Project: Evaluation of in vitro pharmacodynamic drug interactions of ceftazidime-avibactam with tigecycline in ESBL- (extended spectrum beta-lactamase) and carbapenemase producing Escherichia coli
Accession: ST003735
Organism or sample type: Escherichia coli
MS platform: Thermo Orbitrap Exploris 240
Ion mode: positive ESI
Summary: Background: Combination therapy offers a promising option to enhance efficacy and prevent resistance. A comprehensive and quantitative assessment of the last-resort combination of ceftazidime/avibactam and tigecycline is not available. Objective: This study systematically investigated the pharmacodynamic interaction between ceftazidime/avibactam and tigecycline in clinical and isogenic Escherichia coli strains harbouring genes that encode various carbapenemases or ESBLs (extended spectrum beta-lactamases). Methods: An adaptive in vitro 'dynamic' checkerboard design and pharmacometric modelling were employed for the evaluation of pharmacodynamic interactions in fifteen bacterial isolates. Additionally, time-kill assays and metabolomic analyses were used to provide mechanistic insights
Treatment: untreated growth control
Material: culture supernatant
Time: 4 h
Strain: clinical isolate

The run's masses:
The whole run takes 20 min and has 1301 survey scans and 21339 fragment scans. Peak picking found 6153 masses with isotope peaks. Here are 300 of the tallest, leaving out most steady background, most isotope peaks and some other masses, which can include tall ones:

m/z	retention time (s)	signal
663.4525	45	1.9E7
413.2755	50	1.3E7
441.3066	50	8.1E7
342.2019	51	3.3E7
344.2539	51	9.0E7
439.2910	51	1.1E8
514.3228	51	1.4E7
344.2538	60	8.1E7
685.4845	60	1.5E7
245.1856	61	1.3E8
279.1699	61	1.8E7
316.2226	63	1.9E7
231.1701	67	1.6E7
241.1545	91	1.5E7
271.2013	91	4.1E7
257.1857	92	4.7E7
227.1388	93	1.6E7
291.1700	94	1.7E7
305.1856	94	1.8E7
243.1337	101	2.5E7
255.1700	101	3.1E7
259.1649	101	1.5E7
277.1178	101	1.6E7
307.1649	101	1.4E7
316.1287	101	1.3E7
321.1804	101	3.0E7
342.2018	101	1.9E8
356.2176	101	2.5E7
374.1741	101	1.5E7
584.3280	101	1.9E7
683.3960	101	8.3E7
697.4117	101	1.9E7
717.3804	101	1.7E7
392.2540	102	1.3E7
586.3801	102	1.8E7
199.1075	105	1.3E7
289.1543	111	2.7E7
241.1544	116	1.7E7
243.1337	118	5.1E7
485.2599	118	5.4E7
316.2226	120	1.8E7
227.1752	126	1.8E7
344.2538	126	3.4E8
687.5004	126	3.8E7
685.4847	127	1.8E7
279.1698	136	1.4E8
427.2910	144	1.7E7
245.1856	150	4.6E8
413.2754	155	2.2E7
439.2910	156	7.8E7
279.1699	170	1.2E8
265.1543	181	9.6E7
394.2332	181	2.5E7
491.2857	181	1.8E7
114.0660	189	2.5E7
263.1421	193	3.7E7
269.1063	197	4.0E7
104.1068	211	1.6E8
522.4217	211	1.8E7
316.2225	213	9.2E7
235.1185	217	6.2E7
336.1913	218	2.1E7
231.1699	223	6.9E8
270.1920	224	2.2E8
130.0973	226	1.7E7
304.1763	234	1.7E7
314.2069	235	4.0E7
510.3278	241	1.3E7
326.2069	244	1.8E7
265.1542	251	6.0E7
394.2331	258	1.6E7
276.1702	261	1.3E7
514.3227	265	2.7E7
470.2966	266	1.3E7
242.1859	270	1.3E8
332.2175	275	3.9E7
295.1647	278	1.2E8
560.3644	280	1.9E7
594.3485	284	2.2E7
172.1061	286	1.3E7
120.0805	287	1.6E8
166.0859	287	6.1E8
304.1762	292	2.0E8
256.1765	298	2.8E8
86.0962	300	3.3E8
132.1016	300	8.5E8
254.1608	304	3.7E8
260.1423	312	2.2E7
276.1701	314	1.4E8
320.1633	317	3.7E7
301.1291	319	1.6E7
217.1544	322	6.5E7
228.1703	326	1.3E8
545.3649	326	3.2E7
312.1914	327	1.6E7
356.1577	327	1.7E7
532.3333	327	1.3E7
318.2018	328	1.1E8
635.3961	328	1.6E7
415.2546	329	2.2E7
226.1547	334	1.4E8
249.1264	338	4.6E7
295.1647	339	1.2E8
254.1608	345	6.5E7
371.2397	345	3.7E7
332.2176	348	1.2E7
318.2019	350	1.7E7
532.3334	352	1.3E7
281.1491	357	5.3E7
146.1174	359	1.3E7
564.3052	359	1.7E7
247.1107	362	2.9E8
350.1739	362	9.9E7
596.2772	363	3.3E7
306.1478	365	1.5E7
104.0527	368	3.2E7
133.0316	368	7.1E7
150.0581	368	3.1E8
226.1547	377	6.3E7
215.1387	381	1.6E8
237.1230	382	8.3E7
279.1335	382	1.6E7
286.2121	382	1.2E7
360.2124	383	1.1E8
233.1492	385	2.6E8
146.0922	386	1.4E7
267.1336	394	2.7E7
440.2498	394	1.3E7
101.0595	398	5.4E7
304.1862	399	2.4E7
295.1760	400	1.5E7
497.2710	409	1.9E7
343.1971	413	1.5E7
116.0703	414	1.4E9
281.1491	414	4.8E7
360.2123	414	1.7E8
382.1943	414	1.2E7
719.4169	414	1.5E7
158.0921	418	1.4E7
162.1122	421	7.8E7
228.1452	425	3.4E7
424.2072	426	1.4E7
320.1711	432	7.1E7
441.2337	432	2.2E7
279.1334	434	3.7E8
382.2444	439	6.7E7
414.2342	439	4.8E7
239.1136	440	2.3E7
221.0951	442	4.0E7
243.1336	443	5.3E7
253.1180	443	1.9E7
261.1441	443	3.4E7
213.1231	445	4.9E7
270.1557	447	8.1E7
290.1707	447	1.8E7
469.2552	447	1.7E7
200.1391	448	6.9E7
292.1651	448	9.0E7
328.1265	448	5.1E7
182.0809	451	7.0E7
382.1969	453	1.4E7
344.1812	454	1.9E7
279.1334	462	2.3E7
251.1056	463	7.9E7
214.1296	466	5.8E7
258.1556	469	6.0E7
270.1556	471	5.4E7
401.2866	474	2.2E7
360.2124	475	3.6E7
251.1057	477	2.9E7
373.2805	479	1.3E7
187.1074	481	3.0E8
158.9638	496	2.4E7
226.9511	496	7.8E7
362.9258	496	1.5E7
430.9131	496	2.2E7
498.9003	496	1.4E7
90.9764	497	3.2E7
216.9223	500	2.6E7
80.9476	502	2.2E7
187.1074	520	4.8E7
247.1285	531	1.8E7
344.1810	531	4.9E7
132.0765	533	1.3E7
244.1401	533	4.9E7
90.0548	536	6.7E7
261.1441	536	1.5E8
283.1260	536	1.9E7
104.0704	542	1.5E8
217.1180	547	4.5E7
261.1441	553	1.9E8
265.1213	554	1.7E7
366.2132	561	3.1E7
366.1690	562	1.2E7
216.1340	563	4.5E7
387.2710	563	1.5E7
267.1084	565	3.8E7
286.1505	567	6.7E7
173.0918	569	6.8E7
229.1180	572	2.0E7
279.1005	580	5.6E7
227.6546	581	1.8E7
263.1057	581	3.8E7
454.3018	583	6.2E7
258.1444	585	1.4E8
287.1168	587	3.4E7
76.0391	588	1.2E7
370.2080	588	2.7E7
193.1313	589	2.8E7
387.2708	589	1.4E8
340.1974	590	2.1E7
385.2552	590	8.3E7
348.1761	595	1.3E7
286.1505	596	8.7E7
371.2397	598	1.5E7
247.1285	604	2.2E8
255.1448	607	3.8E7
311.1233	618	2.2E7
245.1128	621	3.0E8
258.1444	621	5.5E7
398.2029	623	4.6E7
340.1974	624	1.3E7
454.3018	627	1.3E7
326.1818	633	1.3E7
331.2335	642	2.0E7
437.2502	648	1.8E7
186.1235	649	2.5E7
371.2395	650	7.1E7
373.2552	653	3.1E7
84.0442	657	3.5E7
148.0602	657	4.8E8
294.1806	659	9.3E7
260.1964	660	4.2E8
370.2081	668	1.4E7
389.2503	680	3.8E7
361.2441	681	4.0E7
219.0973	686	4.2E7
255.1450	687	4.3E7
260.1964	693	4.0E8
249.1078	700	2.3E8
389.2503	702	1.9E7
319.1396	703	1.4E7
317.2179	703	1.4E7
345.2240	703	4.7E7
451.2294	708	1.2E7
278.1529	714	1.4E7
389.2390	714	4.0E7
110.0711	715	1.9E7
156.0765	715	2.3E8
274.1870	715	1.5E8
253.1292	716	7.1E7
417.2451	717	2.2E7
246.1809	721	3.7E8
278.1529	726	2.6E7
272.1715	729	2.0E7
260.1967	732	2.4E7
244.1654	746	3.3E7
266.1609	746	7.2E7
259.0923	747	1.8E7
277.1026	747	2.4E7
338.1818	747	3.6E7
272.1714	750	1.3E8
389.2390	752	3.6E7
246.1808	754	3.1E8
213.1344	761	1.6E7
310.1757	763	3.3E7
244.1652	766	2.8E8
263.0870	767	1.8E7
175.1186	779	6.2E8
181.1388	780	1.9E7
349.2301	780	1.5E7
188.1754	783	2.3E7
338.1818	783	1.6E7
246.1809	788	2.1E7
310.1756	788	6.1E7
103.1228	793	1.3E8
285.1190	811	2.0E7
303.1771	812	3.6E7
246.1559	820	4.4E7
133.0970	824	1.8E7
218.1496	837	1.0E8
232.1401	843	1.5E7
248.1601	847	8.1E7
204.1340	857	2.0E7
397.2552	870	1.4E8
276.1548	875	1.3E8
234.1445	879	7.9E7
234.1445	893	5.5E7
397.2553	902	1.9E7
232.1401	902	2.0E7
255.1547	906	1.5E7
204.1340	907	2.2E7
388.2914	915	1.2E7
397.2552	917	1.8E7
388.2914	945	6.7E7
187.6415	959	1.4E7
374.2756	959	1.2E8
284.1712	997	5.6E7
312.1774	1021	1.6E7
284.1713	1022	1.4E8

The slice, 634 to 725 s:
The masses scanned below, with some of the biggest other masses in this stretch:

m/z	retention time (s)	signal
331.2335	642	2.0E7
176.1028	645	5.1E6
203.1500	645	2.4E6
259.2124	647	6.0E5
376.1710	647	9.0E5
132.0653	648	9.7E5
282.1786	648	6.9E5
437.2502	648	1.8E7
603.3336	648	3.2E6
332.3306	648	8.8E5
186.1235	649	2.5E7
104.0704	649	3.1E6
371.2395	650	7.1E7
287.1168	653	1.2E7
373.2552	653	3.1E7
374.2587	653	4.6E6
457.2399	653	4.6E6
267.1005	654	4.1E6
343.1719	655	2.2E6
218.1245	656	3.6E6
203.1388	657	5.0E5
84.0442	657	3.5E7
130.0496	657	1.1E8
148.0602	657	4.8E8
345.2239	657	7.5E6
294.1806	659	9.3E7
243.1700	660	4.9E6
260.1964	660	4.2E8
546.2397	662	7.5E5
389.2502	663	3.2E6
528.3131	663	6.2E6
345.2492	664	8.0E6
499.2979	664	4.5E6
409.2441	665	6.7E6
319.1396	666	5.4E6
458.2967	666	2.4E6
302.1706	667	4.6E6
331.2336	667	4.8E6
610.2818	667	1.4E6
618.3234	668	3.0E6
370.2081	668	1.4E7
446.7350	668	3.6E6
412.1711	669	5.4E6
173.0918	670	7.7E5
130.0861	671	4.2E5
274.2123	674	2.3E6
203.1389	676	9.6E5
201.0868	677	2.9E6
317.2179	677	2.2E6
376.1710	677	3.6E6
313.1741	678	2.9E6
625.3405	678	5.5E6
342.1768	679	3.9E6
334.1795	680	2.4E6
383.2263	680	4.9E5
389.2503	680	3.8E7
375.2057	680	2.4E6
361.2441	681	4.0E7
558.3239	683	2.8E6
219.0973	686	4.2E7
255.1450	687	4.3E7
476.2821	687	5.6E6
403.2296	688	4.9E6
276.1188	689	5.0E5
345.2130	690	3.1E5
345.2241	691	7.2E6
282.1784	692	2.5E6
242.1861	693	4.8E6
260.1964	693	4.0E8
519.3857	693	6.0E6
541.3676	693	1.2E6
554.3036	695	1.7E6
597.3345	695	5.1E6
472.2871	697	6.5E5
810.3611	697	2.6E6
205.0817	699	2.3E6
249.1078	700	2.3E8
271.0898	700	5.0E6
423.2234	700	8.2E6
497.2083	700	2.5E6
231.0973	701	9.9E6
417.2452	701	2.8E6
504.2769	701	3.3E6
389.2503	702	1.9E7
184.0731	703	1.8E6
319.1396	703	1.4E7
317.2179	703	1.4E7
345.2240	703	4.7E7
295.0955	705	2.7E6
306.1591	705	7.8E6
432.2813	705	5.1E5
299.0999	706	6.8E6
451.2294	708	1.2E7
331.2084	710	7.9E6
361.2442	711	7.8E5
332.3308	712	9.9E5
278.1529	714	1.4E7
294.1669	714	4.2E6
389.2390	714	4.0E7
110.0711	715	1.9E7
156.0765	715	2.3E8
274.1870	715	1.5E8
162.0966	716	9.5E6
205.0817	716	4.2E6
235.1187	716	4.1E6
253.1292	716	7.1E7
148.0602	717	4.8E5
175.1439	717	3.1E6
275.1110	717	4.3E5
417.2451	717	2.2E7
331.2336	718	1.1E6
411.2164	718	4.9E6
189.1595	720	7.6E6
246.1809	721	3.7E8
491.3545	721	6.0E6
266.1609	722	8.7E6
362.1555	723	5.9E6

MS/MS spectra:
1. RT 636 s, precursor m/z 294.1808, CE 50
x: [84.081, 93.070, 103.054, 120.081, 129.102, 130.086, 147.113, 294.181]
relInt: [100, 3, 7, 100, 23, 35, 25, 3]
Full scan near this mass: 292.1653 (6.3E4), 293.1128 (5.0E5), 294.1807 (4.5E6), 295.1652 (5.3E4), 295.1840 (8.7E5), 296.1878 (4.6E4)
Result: Likely phenylalanyllysine, NCCCCC(NC(=O)C(N)Cc1ccccc1)C(=O)O or a close isomer (C15H23N3O3, [M+H]+). Class: Carboxylic acids and derivatives.
Annotated peaks:
- m/z 84.081 C5H10N+
- m/z 103.054 C8H7+
- m/z 120.081 C8H10N+
- m/z 129.102 C6H13N2O+
- m/z 130.086 C6H12NO2+
- m/z 147.113 C6H15N2O2+
- m/z 294.181 C15H24N3O3+ precursor

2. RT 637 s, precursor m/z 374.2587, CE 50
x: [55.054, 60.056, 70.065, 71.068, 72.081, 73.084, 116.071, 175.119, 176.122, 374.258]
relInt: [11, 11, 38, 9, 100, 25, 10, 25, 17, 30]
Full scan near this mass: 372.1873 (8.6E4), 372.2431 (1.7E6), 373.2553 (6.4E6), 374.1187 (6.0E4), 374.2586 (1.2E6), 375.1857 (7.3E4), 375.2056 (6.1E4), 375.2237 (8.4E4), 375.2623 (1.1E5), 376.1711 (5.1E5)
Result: Best ion formula, uncertain: C16H33N6O4+. The selected precursor is its M+1 isotope peak.

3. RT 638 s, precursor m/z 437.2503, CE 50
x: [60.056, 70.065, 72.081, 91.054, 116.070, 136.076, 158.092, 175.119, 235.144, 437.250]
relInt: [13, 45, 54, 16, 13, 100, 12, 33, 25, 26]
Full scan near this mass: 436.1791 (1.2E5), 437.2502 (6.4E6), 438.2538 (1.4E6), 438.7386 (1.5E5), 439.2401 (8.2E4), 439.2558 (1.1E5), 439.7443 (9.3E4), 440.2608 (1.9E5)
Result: Tentatively Tyr-Val-Arg, CC(C)C(NC(=O)C(N)Cc1ccc(O)cc1)C(=O)NC(CCCN=C(N)N)C(=O)O or a related isomer (C20H32N6O5, [M+H]+). Class: Polypeptides.
Possible structures for C20H32N6O5 [M+H]+ (probability):
- Tyr-Val-Arg, CC(C)C(NC(=O)C(N)Cc1ccc(O)cc1)C(=O)NC(CCCN=C(N)N)C(=O)O, p=0.24
- none of these, p=0.76
Annotated peaks:
- m/z 70.065 C4H8N+
- m/z 72.081 C4H10N+
- m/z 91.054 C7H7+
- m/z 116.070 C5H10NO2+
- m/z 136.076 C8H10NO+
- m/z 158.092 C6H12N3O2+
- m/z 175.119 C6H15N4O2+
- m/z 235.144 C13H19N2O2+
- m/z 437.250 C20H33N6O5+ precursor

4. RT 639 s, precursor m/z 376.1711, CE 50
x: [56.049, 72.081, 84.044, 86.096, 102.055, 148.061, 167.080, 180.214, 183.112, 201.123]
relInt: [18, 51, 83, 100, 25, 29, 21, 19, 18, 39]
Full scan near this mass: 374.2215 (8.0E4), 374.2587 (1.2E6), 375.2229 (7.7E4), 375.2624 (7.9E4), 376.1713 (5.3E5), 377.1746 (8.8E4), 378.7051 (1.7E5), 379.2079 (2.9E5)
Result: Ion C15H26N3O8+, likely [M+H]+ of C15H25N3O8; structure open. Class: Polypeptides.
Possible structures for C15H25N3O8 [M+H]+ (probability):
- Leu-Asp-Glu, CC(C)CC(N)C(=O)NC(CC(=O)O)C(=O)NC(CCC(=O)O)C(=O)O, p=0.14
- Leu-Glu-Asp, CC(C)CC(N)C(=O)NC(CCC(=O)O)C(=O)NC(CC(=O)O)C(=O)O, p=0.04
- Asp-Leu-Glu, CC(C)CC(NC(=O)C(N)CC(=O)O)C(=O)NC(CCC(=O)O)C(=O)O, p=0.04
- none of these, p=0.78
Annotated peaks:
- m/z 56.049 C3H6N+
- m/z 72.081 C4H10N+
- m/z 84.044 C4H6NO+
- m/z 86.096 C5H12N+
- m/z 102.055 C4H8NO2+
- m/z 183.112 C9H15N2O2+
- m/z 201.123 C9H17N2O3+

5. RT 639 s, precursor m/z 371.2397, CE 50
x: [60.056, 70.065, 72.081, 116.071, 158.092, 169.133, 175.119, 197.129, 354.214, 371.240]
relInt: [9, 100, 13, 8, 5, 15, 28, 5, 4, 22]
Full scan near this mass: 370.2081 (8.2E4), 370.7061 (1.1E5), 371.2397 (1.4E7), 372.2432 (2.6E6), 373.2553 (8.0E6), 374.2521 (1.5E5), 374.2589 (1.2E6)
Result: Tentatively prolylvalylarginine, CC(C)C(NC(=O)C1CCCN1)C(=O)NC(CCCN=C(N)N)C(=O)O or a related isomer (C16H30N6O4, [M+H]+). Class: Polypeptides.
Annotated peaks:
- m/z 70.065 C4H8N+
- m/z 72.081 C4H10N+
- m/z 116.071 C5H10NO2+
- m/z 158.092 C6H12N3O2+
- m/z 169.133 C9H17N2O+
- m/z 175.119 C6H15N4O2+
- m/z 197.129 C10H17N2O2+
- m/z 354.214 C16H28N5O4+
- m/z 371.240 C16H31N6O4+ precursor

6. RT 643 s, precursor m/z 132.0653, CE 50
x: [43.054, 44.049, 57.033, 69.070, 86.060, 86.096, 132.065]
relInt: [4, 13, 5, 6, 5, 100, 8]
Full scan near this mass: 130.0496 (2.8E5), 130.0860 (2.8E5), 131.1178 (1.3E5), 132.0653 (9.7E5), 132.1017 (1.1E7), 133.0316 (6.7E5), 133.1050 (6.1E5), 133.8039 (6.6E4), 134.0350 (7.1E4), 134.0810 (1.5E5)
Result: Ion formula C5H10NO3+; adduct and structure open. Some main peaks are unassigned, so the spectrum may be mixed. The spectrum may be mixed.

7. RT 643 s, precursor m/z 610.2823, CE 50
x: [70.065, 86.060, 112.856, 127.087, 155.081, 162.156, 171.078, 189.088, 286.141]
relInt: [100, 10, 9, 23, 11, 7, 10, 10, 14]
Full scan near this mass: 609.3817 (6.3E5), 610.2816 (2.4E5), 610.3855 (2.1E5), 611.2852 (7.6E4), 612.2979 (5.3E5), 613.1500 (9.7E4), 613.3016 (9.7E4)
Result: Tentatively NCC(=O)N1CCCC1C(=O)N1CC(O)CC1C(=O)NCC(=O)N1CCCC1C(=O)N1CC(O)CC1C(=O)NCC(=O)O or a related isomer (C26H39N7O10, [M+H]+). Class: Carboxylic acids and derivatives.
Annotated peaks:
- m/z 70.065 C4H8N+
- m/z 86.060 C4H8NO+
- m/z 127.087 C6H11N2O+
- m/z 155.081 C7H11N2O2+
- m/z 189.088 C8H9N6+
- m/z 286.141 C13H16N7O+

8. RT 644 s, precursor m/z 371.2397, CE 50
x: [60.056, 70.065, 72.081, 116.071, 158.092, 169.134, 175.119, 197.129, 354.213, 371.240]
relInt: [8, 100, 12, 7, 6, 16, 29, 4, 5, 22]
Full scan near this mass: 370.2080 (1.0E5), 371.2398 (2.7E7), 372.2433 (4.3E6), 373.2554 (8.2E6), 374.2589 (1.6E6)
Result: Tentatively prolylvalylarginine, CC(C)C(NC(=O)C1CCCN1)C(=O)NC(CCCN=C(N)N)C(=O)O or a related isomer (C16H30N6O4, [M+H]+). Class: Polypeptides.
Annotated peaks:
- m/z 70.065 C4H8N+
- m/z 72.081 C4H10N+
- m/z 116.071 C5H10NO2+
- m/z 158.092 C6H12N3O2+
- m/z 169.134 C9H17N2O+
- m/z 175.119 C6H15N4O2+
- m/z 197.129 C10H17N2O2+
- m/z 354.213 C16H28N5O4+
- m/z 371.240 C16H31N6O4+ precursor

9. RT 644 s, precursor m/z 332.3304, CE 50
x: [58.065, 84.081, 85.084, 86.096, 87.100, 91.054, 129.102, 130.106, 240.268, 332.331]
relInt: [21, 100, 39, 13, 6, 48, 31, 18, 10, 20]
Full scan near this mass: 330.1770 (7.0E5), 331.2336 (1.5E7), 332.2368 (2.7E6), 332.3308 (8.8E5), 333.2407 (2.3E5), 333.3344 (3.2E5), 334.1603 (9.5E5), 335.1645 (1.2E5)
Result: Likely Benzyl-dimethyl-tetradecylammonium, CCCCCCCCCCCCCC[N+](C)(C)Cc1ccccc1 or a close isomer (C23H42N, [M]+). Class: Benzene and substituted derivatives. The spectrum may be mixed.
Annotated peaks:
- m/z 58.065 C3H8N+
- m/z 84.081 C5H10N+
- m/z 86.096 C5H12N+
- m/z 91.054 C7H7+
- m/z 240.268 C16H34N+
- m/z 332.331 C23H42N+ precursor

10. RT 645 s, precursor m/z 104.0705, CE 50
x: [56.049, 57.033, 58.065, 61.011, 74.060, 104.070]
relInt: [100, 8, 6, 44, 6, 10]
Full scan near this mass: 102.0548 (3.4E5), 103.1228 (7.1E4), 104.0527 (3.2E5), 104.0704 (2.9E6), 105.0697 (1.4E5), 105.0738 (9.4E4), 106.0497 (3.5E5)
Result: Ion C4H10NO2+, likely [M+H]+ of C4H9NO2; structure open.
Possible structures for C4H9NO2 [M+H]+ (probability):
- (3-aminooxetan-3-yl)methanol, NC1(CO)COC1, p=0.11
- none of these, p=0.89
Annotated peaks:
- m/z 56.049 C3H6N+
- m/z 57.033 C3H5O+
- m/z 58.065 C3H8N+
- m/z 74.060 C3H8NO+
- m/z 104.070 C4H10NO2+ precursor

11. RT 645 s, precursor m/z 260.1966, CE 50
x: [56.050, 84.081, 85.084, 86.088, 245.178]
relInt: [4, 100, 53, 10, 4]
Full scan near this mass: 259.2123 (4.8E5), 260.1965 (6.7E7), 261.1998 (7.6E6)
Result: Tentatively H-Lys-Leu-OH, CC(C)CC(NC(=O)C(N)CCCCN)C(=O)O or a related isomer (C12H25N3O3, [M+H]+). Class: Carboxylic acids and derivatives.
Annotated peaks:
- m/z 56.050 C3H6N+
- m/z 84.081 C5H10N+

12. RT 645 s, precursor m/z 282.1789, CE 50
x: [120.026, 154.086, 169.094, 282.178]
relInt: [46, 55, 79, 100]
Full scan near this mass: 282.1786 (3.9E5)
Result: Likely H-Lys-Leu-OH, CC(C)CC(NC(=O)C(N)CCCCN)C(=O)O or a close isomer (C12H25N3O3, [M+Na]+). Class: Carboxylic acids and derivatives. Another ion of the same compound would help confirm this.
Annotated peaks:
- m/z 154.086 C8H12NO2+
- m/z 169.094 C6H14N2NaO2+
- m/z 282.178 C12H25N3NaO3+ precursor

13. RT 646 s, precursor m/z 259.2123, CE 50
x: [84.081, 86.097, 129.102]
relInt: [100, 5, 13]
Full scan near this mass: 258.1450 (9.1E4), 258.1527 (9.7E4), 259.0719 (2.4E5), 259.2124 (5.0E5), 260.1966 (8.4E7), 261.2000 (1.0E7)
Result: Ion formula C12H27N4O2+; adduct and structure open. Class: Carboxylic acids and derivatives.
Annotated peaks:
- m/z 84.081 C5H10N+
- m/z 86.097 C5H12N+
- m/z 129.102 C6H13N2O+

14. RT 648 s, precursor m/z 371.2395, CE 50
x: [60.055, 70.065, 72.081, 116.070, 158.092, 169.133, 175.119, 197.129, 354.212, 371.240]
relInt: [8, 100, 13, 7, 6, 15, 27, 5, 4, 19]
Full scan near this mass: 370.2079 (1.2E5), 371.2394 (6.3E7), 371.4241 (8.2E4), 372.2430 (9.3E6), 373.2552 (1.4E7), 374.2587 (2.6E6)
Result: Ion formula C16H31N6O4+; adduct and structure open. Class: Polypeptides.
Annotated peaks:
- m/z 70.065 C4H8N+
- m/z 72.081 C4H10N+
- m/z 116.070 C5H10NO2+
- m/z 158.092 C6H12N3O2+
- m/z 169.133 C9H17N2O+
- m/z 175.119 C6H15N4O2+
- m/z 197.129 C10H17N2O2+
- m/z 354.212 C16H28N5O4+
- m/z 371.240 C16H31N6O4+ precursor

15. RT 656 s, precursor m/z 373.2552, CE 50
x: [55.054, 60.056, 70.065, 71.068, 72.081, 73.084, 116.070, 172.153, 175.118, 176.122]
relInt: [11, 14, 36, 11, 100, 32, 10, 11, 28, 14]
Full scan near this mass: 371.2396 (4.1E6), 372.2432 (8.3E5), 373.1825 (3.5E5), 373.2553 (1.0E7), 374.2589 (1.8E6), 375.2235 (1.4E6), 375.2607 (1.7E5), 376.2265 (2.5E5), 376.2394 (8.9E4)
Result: Ion C16H33N6O4+, likely [M+H]+ of C16H32N6O4; structure open. Class: Polypeptides.
Possible structures for C16H32N6O4 [M+H]+ (probability):
- Val-Val-Arg, CC(C)C(N)C(=O)NC(C(=O)NC(CCCN=C(N)N)C(=O)O)C(C)C, p=0.18
- none of these, p=0.82
Annotated peaks:
- m/z 55.054 C4H7+
- m/z 70.065 C4H8N+
- m/z 72.081 C4H10N+
- m/z 116.070 C5H10NO2+
- m/z 175.118 C6H15N4O2+

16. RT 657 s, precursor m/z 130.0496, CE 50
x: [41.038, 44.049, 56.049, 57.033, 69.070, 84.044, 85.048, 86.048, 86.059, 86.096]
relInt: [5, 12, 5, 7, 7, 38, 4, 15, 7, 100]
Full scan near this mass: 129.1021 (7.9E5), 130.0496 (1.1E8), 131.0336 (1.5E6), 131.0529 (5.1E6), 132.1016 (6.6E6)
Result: Ion formula C5H8NO3+; adduct and structure open. Possibly formed in the source. Some main peaks are unassigned, so the spectrum may be mixed.

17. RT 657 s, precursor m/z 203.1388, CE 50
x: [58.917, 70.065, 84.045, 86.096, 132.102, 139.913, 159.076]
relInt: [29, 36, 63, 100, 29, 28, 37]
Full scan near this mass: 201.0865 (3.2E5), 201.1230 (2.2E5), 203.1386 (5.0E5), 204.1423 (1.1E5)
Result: Ion C9H19N2O3+, likely [M+H]+ of C9H18N2O3; structure open. Class: Carboxylic acids and derivatives.
Possible structures for C9H18N2O3 [M+H]+ (probability):
- Ala-Ile, CCC(C)C(NC(=O)C(C)N)C(=O)O, p=0.16
- Leu-ala, CC(C)CC(N)C(=O)NC(C)C(=O)O, p=0.04
- Ala-Leu, CC(C)CC(NC(=O)C(C)N)C(=O)O, p=0.04
- none of these, p=0.76
Annotated peaks:
- m/z 70.065 C4H8N+
- m/z 84.045 C4H6NO+
- m/z 86.096 C5H12N+
- m/z 132.102 C6H14NO2+
- m/z 159.076 C6H11N2O3+

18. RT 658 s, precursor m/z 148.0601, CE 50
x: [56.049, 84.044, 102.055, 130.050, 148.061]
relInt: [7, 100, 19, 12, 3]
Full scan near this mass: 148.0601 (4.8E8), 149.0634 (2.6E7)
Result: Neutral formula C5H9NO4 ([M+H]+); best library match glutamic acid, SMILES NC(CCC(=O)O)C(=O)O. Belongs to Organic acids and derivatives / Carboxylic acids and derivatives.
Annotated peaks:
- m/z 56.049 C3H6N+
- m/z 84.044 C4H6NO+
- m/z 102.055 C4H8NO2+
- m/z 130.050 C5H8NO3+
- m/z 148.061 C5H10NO4+ precursor

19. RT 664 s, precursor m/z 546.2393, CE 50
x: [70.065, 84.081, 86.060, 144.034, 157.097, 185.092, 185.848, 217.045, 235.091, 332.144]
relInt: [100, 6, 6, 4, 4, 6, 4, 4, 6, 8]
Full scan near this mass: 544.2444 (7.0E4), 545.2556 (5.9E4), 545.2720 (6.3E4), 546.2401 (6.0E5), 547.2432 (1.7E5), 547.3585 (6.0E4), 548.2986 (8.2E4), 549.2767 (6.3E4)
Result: Small ions: 84.081 C5H10N+, 70.065 C4H8N+. Possible markers: 70.065 (proline immonium). No confident formula. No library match.

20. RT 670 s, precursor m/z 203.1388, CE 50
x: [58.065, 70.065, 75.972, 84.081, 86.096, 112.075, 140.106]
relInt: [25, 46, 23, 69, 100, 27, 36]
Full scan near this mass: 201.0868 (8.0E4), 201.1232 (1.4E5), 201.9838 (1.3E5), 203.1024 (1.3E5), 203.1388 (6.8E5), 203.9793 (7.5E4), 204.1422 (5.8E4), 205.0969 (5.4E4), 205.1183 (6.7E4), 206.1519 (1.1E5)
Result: Ion formula C9H19N2O3+; adduct and structure open. Class: Carboxylic acids and derivatives.
Annotated peaks:
- m/z 58.065 C3H8N+
- m/z 70.065 C4H8N+
- m/z 84.081 C5H10N+
- m/z 86.096 C5H12N+
- m/z 112.075 C6H10NO+
- m/z 140.106 C8H14NO+

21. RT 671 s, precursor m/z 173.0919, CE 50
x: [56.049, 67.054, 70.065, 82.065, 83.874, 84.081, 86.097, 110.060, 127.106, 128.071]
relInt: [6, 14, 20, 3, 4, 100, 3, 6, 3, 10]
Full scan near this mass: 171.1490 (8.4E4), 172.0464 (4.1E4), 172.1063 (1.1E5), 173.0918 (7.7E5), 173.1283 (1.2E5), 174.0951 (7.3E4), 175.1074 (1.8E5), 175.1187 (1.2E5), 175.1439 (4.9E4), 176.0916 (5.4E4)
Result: Ion C7H13N2O3+, likely [M+H]+ of C7H12N2O3; structure open.
Possible structures for C7H12N2O3 [M+H]+ (probability):
- 2-oxo-1,3-diazocane-4-carboxylic acid, O=C1NCCCCC(C(=O)O)N1, p=0.10
- NC(CCCCN=C=O)C(=O)O (in silico), p=0.04
- none of these, p=0.86
Annotated peaks:
- m/z 56.049 C3H6N+
- m/z 67.054 C5H7+
- m/z 70.065 C4H8N+
- m/z 84.081 C5H10N+
- m/z 110.060 C6H8NO+
- m/z 128.071 C6H10NO2+

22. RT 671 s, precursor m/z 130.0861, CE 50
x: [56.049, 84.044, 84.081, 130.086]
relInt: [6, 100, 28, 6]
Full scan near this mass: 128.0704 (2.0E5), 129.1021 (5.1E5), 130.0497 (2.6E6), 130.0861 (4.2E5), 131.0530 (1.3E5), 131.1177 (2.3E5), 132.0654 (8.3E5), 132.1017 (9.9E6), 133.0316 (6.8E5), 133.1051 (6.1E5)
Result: Ion formula C6H12NO2+; adduct and structure open. Possibly formed in the source.
Annotated peaks:
- m/z 56.049 C3H6N+
- m/z 84.044 C4H6NO+
- m/z 84.081 C5H10N+
- m/z 130.086 C6H12NO2+ precursor

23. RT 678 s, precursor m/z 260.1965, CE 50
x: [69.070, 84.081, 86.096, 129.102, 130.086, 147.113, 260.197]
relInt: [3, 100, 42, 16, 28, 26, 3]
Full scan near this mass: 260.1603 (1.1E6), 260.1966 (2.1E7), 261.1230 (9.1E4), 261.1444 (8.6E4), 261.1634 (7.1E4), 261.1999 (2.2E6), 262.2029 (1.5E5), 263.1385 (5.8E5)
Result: [M+H]+, C12H25N3O3, CC(C)CC(NC(=O)C(N)CCCCN)C(=O)O, H-Lys-Leu-OH [level 2] Ambiguous: isoleucyl-lysine (CCC(C)C(N)C(=O)NC(CCCCN)C(=O)O) fits too. Class: Organic acids and derivatives / Carboxylic acids and derivatives.
Annotated peaks:
- m/z 84.081 C5H10N+
- m/z 86.096 C5H12N+
- m/z 129.102 C6H13N2O+
- m/z 130.086 C6H12NO2+
- m/z 147.113 C6H15N2O2+
- m/z 260.197 C12H26N3O3+ precursor

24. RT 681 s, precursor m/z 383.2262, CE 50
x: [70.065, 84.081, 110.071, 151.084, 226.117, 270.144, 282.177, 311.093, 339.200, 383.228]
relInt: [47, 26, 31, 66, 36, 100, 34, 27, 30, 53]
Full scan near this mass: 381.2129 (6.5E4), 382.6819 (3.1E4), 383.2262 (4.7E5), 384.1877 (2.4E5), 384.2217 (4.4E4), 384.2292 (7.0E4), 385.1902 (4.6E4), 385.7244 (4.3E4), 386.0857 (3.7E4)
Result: Ion C16H32N4NaO5+, likely [M+Na]+ of C16H32N4O5; structure open. Class: Polypeptides.
Possible structures for C16H32N4O5 [M+Na]+ (probability):
- Thr-Lys-Ile, CCC(C)C(NC(=O)C(CCCCN)NC(=O)C(N)C(C)O)C(=O)O, p=0.06
- Thr-Lys-Leu, CC(C)CC(NC(=O)C(CCCCN)NC(=O)C(N)C(C)O)C(=O)O, p=0.04
- none of these, p=0.90
Annotated peaks:
- m/z 70.065 C4H8N+
- m/z 84.081 C5H10N+
- m/z 110.071 C5H8N3+
- m/z 151.084 C6H12N2NaO+
- m/z 270.144 C12H20N3O4+
- m/z 339.200 C14H28N4NaO4+
- m/z 383.228 C16H32N4NaO5+ precursor

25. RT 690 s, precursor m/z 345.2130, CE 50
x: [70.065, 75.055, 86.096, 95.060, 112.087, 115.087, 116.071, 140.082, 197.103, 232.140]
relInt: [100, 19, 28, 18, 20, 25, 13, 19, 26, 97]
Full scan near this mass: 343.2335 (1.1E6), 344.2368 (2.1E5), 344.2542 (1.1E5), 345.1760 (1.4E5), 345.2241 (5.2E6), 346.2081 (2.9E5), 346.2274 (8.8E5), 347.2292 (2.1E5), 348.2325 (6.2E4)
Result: Small ions: 140.082 C6H10N3O+, 116.071 C5H10NO2+, 115.087 C5H11N2O+, 112.087 C5H10N3+, 95.060 C5H7N2+, 86.096 C5H12N+, 75.055 C2H7N2O+, 70.065 C4H8N+. Possible markers: 86.096 (leucine or isoleucine immonium), 70.065 (proline immonium). No confident formula. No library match. The spectrum may be mixed.

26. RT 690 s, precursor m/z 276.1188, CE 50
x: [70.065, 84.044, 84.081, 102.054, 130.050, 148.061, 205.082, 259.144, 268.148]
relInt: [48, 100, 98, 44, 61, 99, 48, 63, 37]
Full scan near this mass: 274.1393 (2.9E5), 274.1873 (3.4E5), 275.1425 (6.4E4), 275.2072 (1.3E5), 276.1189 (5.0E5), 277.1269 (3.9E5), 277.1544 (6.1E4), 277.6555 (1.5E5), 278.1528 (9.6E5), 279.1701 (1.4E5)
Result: Ion formula C10H18N3O6+; adduct and structure open. Class: Carboxylic acids and derivatives.
Annotated peaks:
- m/z 70.065 C4H8N+
- m/z 84.044 C4H6NO+
- m/z 84.081 C5H10N+
- m/z 102.054 C4H8NO2+
- m/z 130.050 C5H8NO3+
- m/z 148.061 C5H10NO4+
- m/z 205.082 C7H13N2O5+

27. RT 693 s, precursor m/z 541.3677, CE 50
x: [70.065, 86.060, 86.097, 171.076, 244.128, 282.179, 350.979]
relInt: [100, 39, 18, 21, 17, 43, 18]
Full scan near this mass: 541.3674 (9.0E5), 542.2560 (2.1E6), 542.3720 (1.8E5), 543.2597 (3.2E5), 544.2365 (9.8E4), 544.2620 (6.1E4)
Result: This mass peaks at the same time as that of scan 23, and the two masses fit one molecule, C12H25N3O3, as [M+H]+ there and [2M+Na]+ here. So this ion is probably C24H50N6NaO6+.
Annotated peaks:
- m/z 70.065 C4H8N+
- m/z 86.060 C4H8NO+
- m/z 86.097 C5H12N+
- m/z 171.076 C7H11N2O3+

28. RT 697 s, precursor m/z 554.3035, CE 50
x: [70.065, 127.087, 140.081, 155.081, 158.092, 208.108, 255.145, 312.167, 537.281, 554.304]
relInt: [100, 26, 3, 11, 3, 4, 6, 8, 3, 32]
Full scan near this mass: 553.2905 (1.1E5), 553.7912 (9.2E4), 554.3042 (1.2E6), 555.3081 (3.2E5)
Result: Ion C23H40N9O7+, likely [M+H]+ of C23H39N9O7; structure open. Class: Polypeptides.
Possible structures for C23H39N9O7 [M+H]+ (probability):
- CC(NC(=O)C1CCCN1C(=O)CN)C(=O)NCC(=O)N1CCCC1C(=O)NC(CCCN=C(N)N)C(=O)O, p=0.33
- none of these, p=0.67
Annotated peaks:
- m/z 70.065 C4H8N+
- m/z 127.087 C6H11N2O+
- m/z 155.081 C7H11N2O2+
- m/z 255.145 C11H19N4O3+
- m/z 312.167 C13H22N5O4+
- m/z 554.304 C23H40N9O7+ precursor

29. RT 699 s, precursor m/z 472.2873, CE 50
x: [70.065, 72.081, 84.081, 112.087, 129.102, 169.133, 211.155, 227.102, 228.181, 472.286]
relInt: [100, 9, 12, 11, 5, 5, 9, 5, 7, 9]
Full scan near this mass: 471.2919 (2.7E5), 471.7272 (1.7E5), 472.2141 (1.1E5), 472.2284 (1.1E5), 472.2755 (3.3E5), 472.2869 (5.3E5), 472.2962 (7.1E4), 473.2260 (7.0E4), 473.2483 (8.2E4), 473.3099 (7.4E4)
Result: Ion formula C20H38N7O6+; adduct and structure open.
Annotated peaks:
- m/z 70.065 C4H8N+
- m/z 72.081 C4H10N+
- m/z 84.081 C5H10N+
- m/z 112.087 C5H10N3+
- m/z 129.102 C6H13N2O+
- m/z 169.133 C9H17N2O+
- m/z 211.155 C10H19N4O+
- m/z 227.102 C10H15N2O4+
- m/z 228.181 C10H22N5O+
- m/z 472.286 C20H38N7O6+ precursor

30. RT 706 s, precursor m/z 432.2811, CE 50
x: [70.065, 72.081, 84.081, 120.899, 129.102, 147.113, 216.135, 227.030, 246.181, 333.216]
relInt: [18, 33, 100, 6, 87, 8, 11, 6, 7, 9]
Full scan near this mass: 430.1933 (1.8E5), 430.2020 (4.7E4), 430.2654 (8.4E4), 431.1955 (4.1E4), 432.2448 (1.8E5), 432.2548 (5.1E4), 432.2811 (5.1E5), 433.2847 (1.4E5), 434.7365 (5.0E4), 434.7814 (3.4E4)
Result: Ion C19H38N5O6+, likely [M+H]+ of C19H37N5O6; structure open. Class: Polypeptides.
Annotated peaks:
- m/z 70.065 C4H8N+
- m/z 72.081 C4H10N+
- m/z 84.081 C5H10N+
- m/z 129.102 C6H13N2O+
- m/z 147.113 C6H15N2O2+
- m/z 216.135 C9H18N3O3+
- m/z 227.030 C8H7N2O6+
- m/z 246.181 C11H24N3O3+

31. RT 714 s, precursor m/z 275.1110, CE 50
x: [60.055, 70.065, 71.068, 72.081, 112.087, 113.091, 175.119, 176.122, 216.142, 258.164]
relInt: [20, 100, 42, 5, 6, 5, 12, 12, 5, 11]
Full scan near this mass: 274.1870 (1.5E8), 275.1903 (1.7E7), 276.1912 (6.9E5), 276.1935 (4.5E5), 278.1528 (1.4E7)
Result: Likely Pro-His, O=C(O)C(Cc1cnc[nH]1)NC(=O)C1CCCN1 or a close isomer (C11H16N4O3, [M+Na]+). Class: Carboxylic acids and derivatives. Another ion of the same compound would help confirm this. The spectrum may be mixed.
Annotated peaks:
- m/z 70.065 C4H8N+
- m/z 72.081 C4H10N+
- m/z 112.087 C5H10N3+

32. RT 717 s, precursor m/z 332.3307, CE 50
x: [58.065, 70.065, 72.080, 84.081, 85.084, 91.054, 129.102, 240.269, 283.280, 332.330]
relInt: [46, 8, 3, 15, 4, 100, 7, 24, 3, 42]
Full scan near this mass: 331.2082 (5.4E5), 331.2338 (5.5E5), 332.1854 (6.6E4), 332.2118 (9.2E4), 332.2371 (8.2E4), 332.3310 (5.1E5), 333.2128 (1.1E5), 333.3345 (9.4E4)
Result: Ion formula C23H42N+; adduct and structure open. Class: Benzene and substituted derivatives.
Annotated peaks:
- m/z 58.065 C3H8N+
- m/z 70.065 C4H8N+
- m/z 84.081 C5H10N+
- m/z 91.054 C7H7+
- m/z 240.269 C16H34N+
- m/z 332.330 C23H42N+ precursor

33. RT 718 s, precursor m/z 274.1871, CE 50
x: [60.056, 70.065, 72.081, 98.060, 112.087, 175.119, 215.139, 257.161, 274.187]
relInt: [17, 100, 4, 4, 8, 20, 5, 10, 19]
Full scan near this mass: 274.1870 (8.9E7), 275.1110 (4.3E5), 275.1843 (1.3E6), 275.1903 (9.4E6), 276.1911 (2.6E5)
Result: Ion formula C11H24N5O3+; adduct and structure open. Class: Carboxylic acids and derivatives.
Annotated peaks:
- m/z 70.065 C4H8N+
- m/z 72.081 C4H10N+
- m/z 112.087 C5H10N3+
- m/z 175.119 C6H15N4O2+
- m/z 215.139 C10H19N2O3+
- m/z 257.161 C11H21N4O3+
- m/z 274.187 C11H24N5O3+ precursor

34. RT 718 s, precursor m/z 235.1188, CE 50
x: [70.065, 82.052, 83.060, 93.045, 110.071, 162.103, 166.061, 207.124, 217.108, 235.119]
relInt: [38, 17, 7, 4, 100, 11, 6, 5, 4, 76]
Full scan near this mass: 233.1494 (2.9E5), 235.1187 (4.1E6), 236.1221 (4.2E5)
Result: [M+H]+, C11H14N4O2, O=C1NC(Cc2cnc[nH]2)C(=O)N2CCCC12, Cyclo(his-pro) [level 2]. (Organic acids and derivatives / Carboxylic acids and derivatives).
Annotated peaks:
- m/z 70.065 C4H8N+
- m/z 83.060 C4H7N2+
- m/z 93.045 C5H5N2+
- m/z 110.071 C5H8N3+
- m/z 162.103 C9H12N3+
- m/z 166.061 C7H8N3O2+
- m/z 207.124 C10H15N4O+
- m/z 217.108 C11H13N4O+
- m/z 235.119 C11H15N4O2+ precursor

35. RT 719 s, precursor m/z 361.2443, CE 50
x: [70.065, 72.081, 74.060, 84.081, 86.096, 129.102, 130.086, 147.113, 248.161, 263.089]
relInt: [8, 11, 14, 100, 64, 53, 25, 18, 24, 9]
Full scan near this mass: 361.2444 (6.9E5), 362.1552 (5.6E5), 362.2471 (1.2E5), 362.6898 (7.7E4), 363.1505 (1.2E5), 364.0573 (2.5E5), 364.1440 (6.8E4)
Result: Ion C16H33N4O5+, likely [M+H]+ of C16H32N4O5; structure open. Class: Polypeptides.
Possible structures for C16H32N4O5 [M+H]+ (probability):
- isoleucylthreonyllysine, CCC(C)C(N)C(=O)NC(C(=O)NC(CCCCN)C(=O)O)C(C)O, p=0.47
- leucylthreonyllysine, CC(C)CC(N)C(=O)NC(C(=O)NC(CCCCN)C(=O)O)C(C)O, p=0.05
- none of these, p=0.48
Annotated peaks:
- m/z 70.065 C4H8N+
- m/z 72.081 C4H10N+
- m/z 74.060 C3H8NO+
- m/z 84.081 C5H10N+
- m/z 86.096 C5H12N+
- m/z 129.102 C6H13N2O+
- m/z 130.086 C6H12NO2+
- m/z 147.113 C6H15N2O2+
- m/z 248.161 C10H22N3O4+

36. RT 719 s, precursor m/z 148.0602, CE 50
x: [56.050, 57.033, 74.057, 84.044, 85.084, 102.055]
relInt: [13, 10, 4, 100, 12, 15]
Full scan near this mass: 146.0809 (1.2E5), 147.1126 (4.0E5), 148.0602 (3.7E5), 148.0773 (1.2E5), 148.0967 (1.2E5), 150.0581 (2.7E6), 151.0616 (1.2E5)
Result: Ion formula C5H10NO4+; adduct and structure open. Class: Carboxylic acids and derivatives. Possibly formed in the source.
Annotated peaks:
- m/z 56.050 C3H6N+
- m/z 57.033 C3H5O+
- m/z 84.044 C4H6NO+
- m/z 102.055 C4H8NO2+

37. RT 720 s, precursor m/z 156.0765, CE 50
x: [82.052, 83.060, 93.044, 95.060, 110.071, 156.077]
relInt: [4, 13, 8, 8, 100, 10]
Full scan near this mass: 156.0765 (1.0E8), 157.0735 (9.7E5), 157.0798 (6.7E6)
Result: Putatively histidine (C6H9N3O2, [M+H]+): NC(Cc1cnc[nH]1)C(=O)O. (Organic acids and derivatives > Carboxylic acids and derivatives).
Annotated peaks:
- m/z 83.060 C4H7N2+ (*Cc1cnc[nH]1)
- m/z 93.044 C5H5N2+
- m/z 95.060 C5H7N2+
- m/z 110.071 C5H8N3+ histidine immonium
- m/z 156.077 C6H10N3O2+ precursor

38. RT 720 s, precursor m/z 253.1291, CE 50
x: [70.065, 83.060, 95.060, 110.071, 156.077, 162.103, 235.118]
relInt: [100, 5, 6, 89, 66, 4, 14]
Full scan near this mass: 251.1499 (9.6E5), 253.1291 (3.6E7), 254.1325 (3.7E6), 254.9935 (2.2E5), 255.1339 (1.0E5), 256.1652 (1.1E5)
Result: Appears at about the same time as scan 31, and the two masses fit one molecule, C11H16N4O3, as [M+Na]+ there and [M+H]+ here. So this ion is probably C11H17N4O3+.
Annotated peaks:
- m/z 70.065 C4H8N+
- m/z 83.060 C4H7N2+
- m/z 95.060 C5H7N2+
- m/z 110.071 C5H8N3+
- m/z 156.077 C6H10N3O2+
- m/z 235.118 C11H15N4O2+

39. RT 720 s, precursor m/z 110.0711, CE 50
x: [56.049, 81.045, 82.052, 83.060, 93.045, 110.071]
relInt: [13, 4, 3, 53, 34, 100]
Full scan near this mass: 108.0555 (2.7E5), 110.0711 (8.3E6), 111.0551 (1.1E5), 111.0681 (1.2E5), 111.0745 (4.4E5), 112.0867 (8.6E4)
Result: Comes out with scan 37, whose fragments include this mass, so it may be a piece formed before the scan. Going by this scan only: Ion formula C5H8N3+; adduct and structure open. Possibly formed in the source.
Annotated peaks:
- m/z 56.049 C3H6N+
- m/z 81.045 C4H5N2+
- m/z 83.060 C4H7N2+
- m/z 93.045 C5H5N2+
- m/z 110.071 C5H8N3+ precursor

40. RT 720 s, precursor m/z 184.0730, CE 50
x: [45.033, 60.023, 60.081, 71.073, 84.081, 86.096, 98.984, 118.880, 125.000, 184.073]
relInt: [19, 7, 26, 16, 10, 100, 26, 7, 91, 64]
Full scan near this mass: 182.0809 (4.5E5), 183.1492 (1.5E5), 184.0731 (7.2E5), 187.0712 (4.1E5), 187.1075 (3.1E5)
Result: Ion formula C5H15NO4P+; adduct and structure open.
Annotated peaks:
- m/z 45.033 C2H5O+
- m/z 60.081 C3H10N+
- m/z 84.081 C5H10N+
- m/z 86.096 C5H12N+
- m/z 98.984 H4O4P+
- m/z 125.000 C2H6O4P+
- m/z 184.073 C5H15NO4P+ precursor

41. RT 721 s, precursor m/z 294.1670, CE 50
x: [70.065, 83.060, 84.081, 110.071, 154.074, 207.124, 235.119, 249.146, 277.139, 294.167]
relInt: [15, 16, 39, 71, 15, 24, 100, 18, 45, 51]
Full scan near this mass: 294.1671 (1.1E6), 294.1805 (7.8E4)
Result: Ion C12H20N7O2+, likely [M+H]+ of C12H19N7O2; structure open. Class: Carboxylic acids and derivatives.
Annotated peaks:
- m/z 70.065 C4H8N+
- m/z 83.060 C4H7N2+
- m/z 84.081 C5H10N+
- m/z 110.071 C5H8N3+
- m/z 154.074 C7H10N2O2+•
- m/z 207.124 C10H15N4O+
- m/z 235.119 C11H15N4O2+
- m/z 249.146 C11H17N6O+
- m/z 294.167 C12H20N7O2+ precursor

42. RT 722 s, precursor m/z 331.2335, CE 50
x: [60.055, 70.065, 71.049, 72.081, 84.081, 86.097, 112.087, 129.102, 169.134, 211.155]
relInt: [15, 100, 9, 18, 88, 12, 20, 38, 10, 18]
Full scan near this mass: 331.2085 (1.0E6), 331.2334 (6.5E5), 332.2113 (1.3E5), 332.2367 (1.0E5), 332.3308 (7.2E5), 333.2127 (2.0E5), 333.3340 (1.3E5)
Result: Ion C15H31N4O4+, likely [M+H]+ of C15H30N4O4; structure open.
Possible structures for C15H30N4O4 [M+H]+ (probability):
- Lys-Ile-Ala, CCC(C)C(NC(=O)C(N)CCCCN)C(=O)NC(C)C(=O)O, p=0.18
- Lys-Leu-Ala, CC(C)CC(NC(=O)C(N)CCCCN)C(=O)NC(C)C(=O)O, p=0.04
- none of these, p=0.78
Annotated peaks:
- m/z 70.065 C4H8N+
- m/z 71.049 C4H7O+
- m/z 72.081 C4H10N+
- m/z 84.081 C5H10N+
- m/z 86.097 C5H12N+
- m/z 112.087 C5H10N3+
- m/z 129.102 C6H13N2O+
- m/z 169.134 C9H17N2O+
- m/z 211.155 C10H19N4O+

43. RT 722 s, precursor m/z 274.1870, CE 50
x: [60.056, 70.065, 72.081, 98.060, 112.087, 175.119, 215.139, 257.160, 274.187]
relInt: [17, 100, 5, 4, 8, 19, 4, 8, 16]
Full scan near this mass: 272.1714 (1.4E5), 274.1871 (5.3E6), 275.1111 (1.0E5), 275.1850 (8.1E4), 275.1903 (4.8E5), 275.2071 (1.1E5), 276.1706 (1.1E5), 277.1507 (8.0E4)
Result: Ion formula C11H24N5O3+; adduct and structure open. Class: Carboxylic acids and derivatives.
Annotated peaks:
- m/z 70.065 C4H8N+
- m/z 72.081 C4H10N+
- m/z 98.060 C5H8NO+
- m/z 112.087 C5H10N3+
- m/z 175.119 C6H15N4O2+
- m/z 215.139 C10H19N2O3+
- m/z 257.160 C11H21N4O3+
- m/z 274.187 C11H24N5O3+ precursor

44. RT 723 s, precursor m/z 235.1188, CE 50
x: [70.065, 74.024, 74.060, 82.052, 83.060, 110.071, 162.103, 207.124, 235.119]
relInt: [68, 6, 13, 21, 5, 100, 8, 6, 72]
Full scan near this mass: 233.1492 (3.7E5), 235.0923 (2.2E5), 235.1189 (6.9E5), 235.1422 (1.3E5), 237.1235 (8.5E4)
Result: Appears at about the same time as scan 41, whose fragments include this mass, so it may be a piece formed before the scan. From this scan alone: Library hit: Cyclo(his-pro); C11H14N4O2; [M+H]+; O=C1NC(Cc2cnc[nH]2)C(=O)N2CCCC12. Belongs to Organic acids and derivatives > Carboxylic acids and derivatives.
Annotated peaks:
- m/z 70.065 C4H8N+
- m/z 83.060 C4H7N2+
- m/z 110.071 C5H8N3+
- m/z 162.103 C9H12N3+
- m/z 207.124 C10H15N4O+
- m/z 235.119 C11H15N4O2+ precursor

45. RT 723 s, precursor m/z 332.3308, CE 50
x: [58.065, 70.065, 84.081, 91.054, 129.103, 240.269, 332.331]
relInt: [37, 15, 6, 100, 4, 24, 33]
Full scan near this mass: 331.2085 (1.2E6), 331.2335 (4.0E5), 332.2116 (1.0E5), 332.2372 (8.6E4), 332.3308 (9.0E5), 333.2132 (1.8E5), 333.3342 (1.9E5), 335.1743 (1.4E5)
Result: Ion formula C23H42N+; adduct and structure open. Class: Benzene and substituted derivatives.
Annotated peaks:
- m/z 58.065 C3H8N+
- m/z 70.065 C4H8N+
- m/z 84.081 C5H10N+
- m/z 91.054 C7H7+
- m/z 240.269 C16H34N+
- m/z 332.331 C23H42N+ precursor

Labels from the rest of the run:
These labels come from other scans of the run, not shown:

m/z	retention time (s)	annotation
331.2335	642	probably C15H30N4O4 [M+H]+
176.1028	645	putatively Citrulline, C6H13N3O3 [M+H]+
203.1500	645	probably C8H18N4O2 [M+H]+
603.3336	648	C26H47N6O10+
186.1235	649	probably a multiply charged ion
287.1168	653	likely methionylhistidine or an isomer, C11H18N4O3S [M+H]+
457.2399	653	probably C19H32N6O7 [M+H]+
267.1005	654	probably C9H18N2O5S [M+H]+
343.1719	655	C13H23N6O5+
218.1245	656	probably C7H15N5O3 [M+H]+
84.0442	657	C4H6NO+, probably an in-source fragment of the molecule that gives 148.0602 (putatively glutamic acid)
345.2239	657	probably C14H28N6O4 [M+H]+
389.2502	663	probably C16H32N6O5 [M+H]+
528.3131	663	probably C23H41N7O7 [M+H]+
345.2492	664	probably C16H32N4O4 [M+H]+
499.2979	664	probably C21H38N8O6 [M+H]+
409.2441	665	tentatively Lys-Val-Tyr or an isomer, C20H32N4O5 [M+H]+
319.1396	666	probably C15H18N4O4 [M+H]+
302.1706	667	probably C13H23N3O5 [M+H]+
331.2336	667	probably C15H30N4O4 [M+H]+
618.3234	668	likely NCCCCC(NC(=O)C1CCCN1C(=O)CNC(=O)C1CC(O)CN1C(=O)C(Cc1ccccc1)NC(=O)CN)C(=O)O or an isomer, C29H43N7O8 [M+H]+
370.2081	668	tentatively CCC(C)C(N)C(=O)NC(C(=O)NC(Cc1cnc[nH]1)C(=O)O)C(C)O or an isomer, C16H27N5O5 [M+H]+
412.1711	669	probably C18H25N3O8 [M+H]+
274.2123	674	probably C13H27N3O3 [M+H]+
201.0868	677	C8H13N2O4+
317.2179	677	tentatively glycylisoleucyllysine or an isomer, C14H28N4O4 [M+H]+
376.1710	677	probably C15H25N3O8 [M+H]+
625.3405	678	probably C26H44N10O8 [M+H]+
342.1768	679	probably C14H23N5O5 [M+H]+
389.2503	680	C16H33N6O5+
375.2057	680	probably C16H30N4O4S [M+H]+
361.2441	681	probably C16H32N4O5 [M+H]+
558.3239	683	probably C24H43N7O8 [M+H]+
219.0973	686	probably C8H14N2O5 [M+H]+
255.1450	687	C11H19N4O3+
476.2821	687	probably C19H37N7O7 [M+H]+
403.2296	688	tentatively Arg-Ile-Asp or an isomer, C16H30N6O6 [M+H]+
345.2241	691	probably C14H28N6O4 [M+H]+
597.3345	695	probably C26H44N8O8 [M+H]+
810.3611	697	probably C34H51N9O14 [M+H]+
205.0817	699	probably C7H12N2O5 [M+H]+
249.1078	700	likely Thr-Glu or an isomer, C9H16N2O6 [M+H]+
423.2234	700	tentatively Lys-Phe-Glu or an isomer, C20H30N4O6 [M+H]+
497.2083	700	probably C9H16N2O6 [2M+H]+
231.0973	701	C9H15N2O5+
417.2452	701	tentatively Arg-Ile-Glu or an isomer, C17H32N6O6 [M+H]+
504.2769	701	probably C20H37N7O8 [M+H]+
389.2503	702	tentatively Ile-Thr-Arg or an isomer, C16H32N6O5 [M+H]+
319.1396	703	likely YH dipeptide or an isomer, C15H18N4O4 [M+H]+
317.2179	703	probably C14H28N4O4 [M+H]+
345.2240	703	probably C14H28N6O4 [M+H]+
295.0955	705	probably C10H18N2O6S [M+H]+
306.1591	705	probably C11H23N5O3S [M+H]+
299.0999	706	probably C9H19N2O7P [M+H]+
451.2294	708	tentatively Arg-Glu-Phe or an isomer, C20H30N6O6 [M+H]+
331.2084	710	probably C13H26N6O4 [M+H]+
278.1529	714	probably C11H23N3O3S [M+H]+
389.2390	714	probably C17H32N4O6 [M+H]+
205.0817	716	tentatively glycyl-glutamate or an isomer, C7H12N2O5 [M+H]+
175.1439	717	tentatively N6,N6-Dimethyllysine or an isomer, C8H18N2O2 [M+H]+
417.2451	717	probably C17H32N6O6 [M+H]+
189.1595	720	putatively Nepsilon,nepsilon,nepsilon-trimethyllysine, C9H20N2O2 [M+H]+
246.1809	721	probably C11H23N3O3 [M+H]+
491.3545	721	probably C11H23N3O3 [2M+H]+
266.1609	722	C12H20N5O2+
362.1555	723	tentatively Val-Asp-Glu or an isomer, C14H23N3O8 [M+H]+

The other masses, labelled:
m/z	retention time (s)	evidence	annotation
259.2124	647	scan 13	C12H27N4O2+
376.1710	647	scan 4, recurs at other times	probably C15H25N3O8 [M+H]+ (perhaps background, or a peak's tail)
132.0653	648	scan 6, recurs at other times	probably C5H10NO3+ (the spectrum may be mixed) (perhaps background, or a peak's tail)
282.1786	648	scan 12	likely H-Lys-Leu-OH or an isomer, C12H25N3O3 [M+Na]+
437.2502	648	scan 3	tentatively Tyr-Val-Arg or an isomer, C20H32N6O5 [M+H]+
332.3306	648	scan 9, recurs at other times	likely Benzyl-dimethyl-tetradecylammonium or an isomer, C23H42N [M]+ (the spectrum may be mixed), usually a lab contaminant (perhaps background, or a peak's tail)
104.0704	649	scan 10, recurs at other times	probably C4H9NO2 [M+H]+ (perhaps background, or a peak's tail)
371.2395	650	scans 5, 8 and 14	tentatively prolylvalylarginine or an isomer, C16H30N6O4 [M+H]+
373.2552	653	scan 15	probably C16H32N6O4 [M+H]+
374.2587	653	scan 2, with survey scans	probably an isotope peak of 373.2552
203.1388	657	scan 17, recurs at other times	probably C9H18N2O3 [M+H]+ (perhaps background, or a peak's tail)
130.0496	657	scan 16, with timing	probably [M+H-H2O]+ of the molecule that gives 148.0602 (putatively glutamic acid)
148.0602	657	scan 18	putatively glutamic acid, C5H9NO4 [M+H]+
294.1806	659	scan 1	likely phenylalanyllysine or an isomer, C15H23N3O3 [M+H]+
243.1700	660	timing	probably [M+H-NH3]+ of the molecule that gives 260.1964 (tentatively H-Lys-Leu-OH or an isomer)
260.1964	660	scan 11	tentatively H-Lys-Leu-OH or an isomer, C12H25N3O3 [M+H]+
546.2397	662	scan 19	unassigned
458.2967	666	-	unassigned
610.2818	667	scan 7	tentatively NCC(=O)N1CCCC1C(=O)N1CC(O)CC1C(=O)NCC(=O)N1CCCC1C(=O)N1CC(O)CC1C(=O)NCC(=O)O or an isomer, C26H39N7O10 [M+H]+
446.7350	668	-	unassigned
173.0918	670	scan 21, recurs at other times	probably C7H12N2O3 [M+H]+ (perhaps background, or a peak's tail)
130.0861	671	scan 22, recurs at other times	C6H12NO2+ (perhaps background, or a peak's tail)
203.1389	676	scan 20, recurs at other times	C9H19N2O3+ (perhaps background, or a peak's tail)
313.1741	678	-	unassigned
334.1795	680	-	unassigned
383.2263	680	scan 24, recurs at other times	probably C16H32N4O5 [M+Na]+ (perhaps background, or a peak's tail)
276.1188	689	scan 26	C10H18N3O6+
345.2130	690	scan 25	unassigned
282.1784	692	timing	probably [M+Na]+ of the molecule that gives 260.1964 (putatively H-Lys-Leu-OH or an isomer)
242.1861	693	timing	probably [M+H-H2O]+ of the molecule that gives 260.1964 (putatively H-Lys-Leu-OH or an isomer)
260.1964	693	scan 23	putatively H-Lys-Leu-OH or an isomer, C12H25N3O3 [M+H]+
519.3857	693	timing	probably [2M+H]+ of the molecule that gives 260.1964 (putatively H-Lys-Leu-OH or an isomer)
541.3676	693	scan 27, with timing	probably [2M+Na]+ of the molecule that gives 260.1964 (putatively H-Lys-Leu-OH or an isomer)
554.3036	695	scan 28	probably C23H39N9O7 [M+H]+
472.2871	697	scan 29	C20H38N7O6+
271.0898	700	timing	probably [M+Na]+ of the molecule that gives 249.1078 (likely Thr-Glu or an isomer)
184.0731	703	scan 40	C5H15NO4P+
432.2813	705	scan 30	probably C19H37N5O6 [M+H]+
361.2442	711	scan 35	probably C16H32N4O5 [M+H]+
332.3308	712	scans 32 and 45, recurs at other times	C23H42N+ (perhaps background, or a peak's tail)
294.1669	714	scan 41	probably C12H19N7O2 [M+H]+
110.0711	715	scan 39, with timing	C5H8N3+, probably an in-source fragment of the molecule that gives 156.0765 (putatively histidine)
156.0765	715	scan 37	putatively histidine, C6H9N3O2 [M+H]+
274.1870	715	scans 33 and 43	C11H24N5O3+
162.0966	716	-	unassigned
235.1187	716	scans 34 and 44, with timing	putatively Cyclo(his-pro), C11H14N4O2 [M+H]+, though it may just be an in-source fragment of the molecule that gives 294.1669 (C12H19N7O2)
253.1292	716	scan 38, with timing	probably [M+H]+ of the molecule that gives 275.1110 (likely Pro-His or an isomer)
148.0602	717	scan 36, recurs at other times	C5H10NO4+ (perhaps background, or a peak's tail)
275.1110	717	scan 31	likely Pro-His or an isomer, C11H16N4O3 [M+Na]+ (the spectrum may be mixed)
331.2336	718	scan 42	probably C15H30N4O4 [M+H]+
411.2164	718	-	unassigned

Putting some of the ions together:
- At 657 s, 3 masses probably come from one molecule, putatively glutamic acid (C5H9NO4): 148.0602 [M+H]+, 130.0496 [M+H-H2O]+ and 84.0442 fragment.
- At 660 s, 2 masses probably come from one molecule, tentatively H-Lys-Leu-OH or an isomer (C12H25N3O3): 260.1964 [M+H]+ and 243.1700 [M+H-NH3]+.
- At 693 s, 5 masses probably come from one molecule, putatively H-Lys-Leu-OH or an isomer (C12H25N3O3): 260.1964 [M+H]+, 282.1784 [M+Na]+, 242.1861 [M+H-H2O]+, 519.3857 [2M+H]+ and 541.3676 [2M+Na]+.
- At 700 s, 2 masses probably come from one molecule, likely Thr-Glu or an isomer (C9H16N2O6): 249.1078 [M+H]+ and 271.0898 [M+Na]+.
- At 715 s, 2 masses probably come from one molecule, putatively histidine (C6H9N3O2): 156.0765 [M+H]+ and 110.0711 fragment.
- At 717 s, 2 masses probably come from one molecule, likely Pro-His or an isomer (C11H16N4O3): 275.1110 [M+Na]+ and 253.1292 [M+H]+.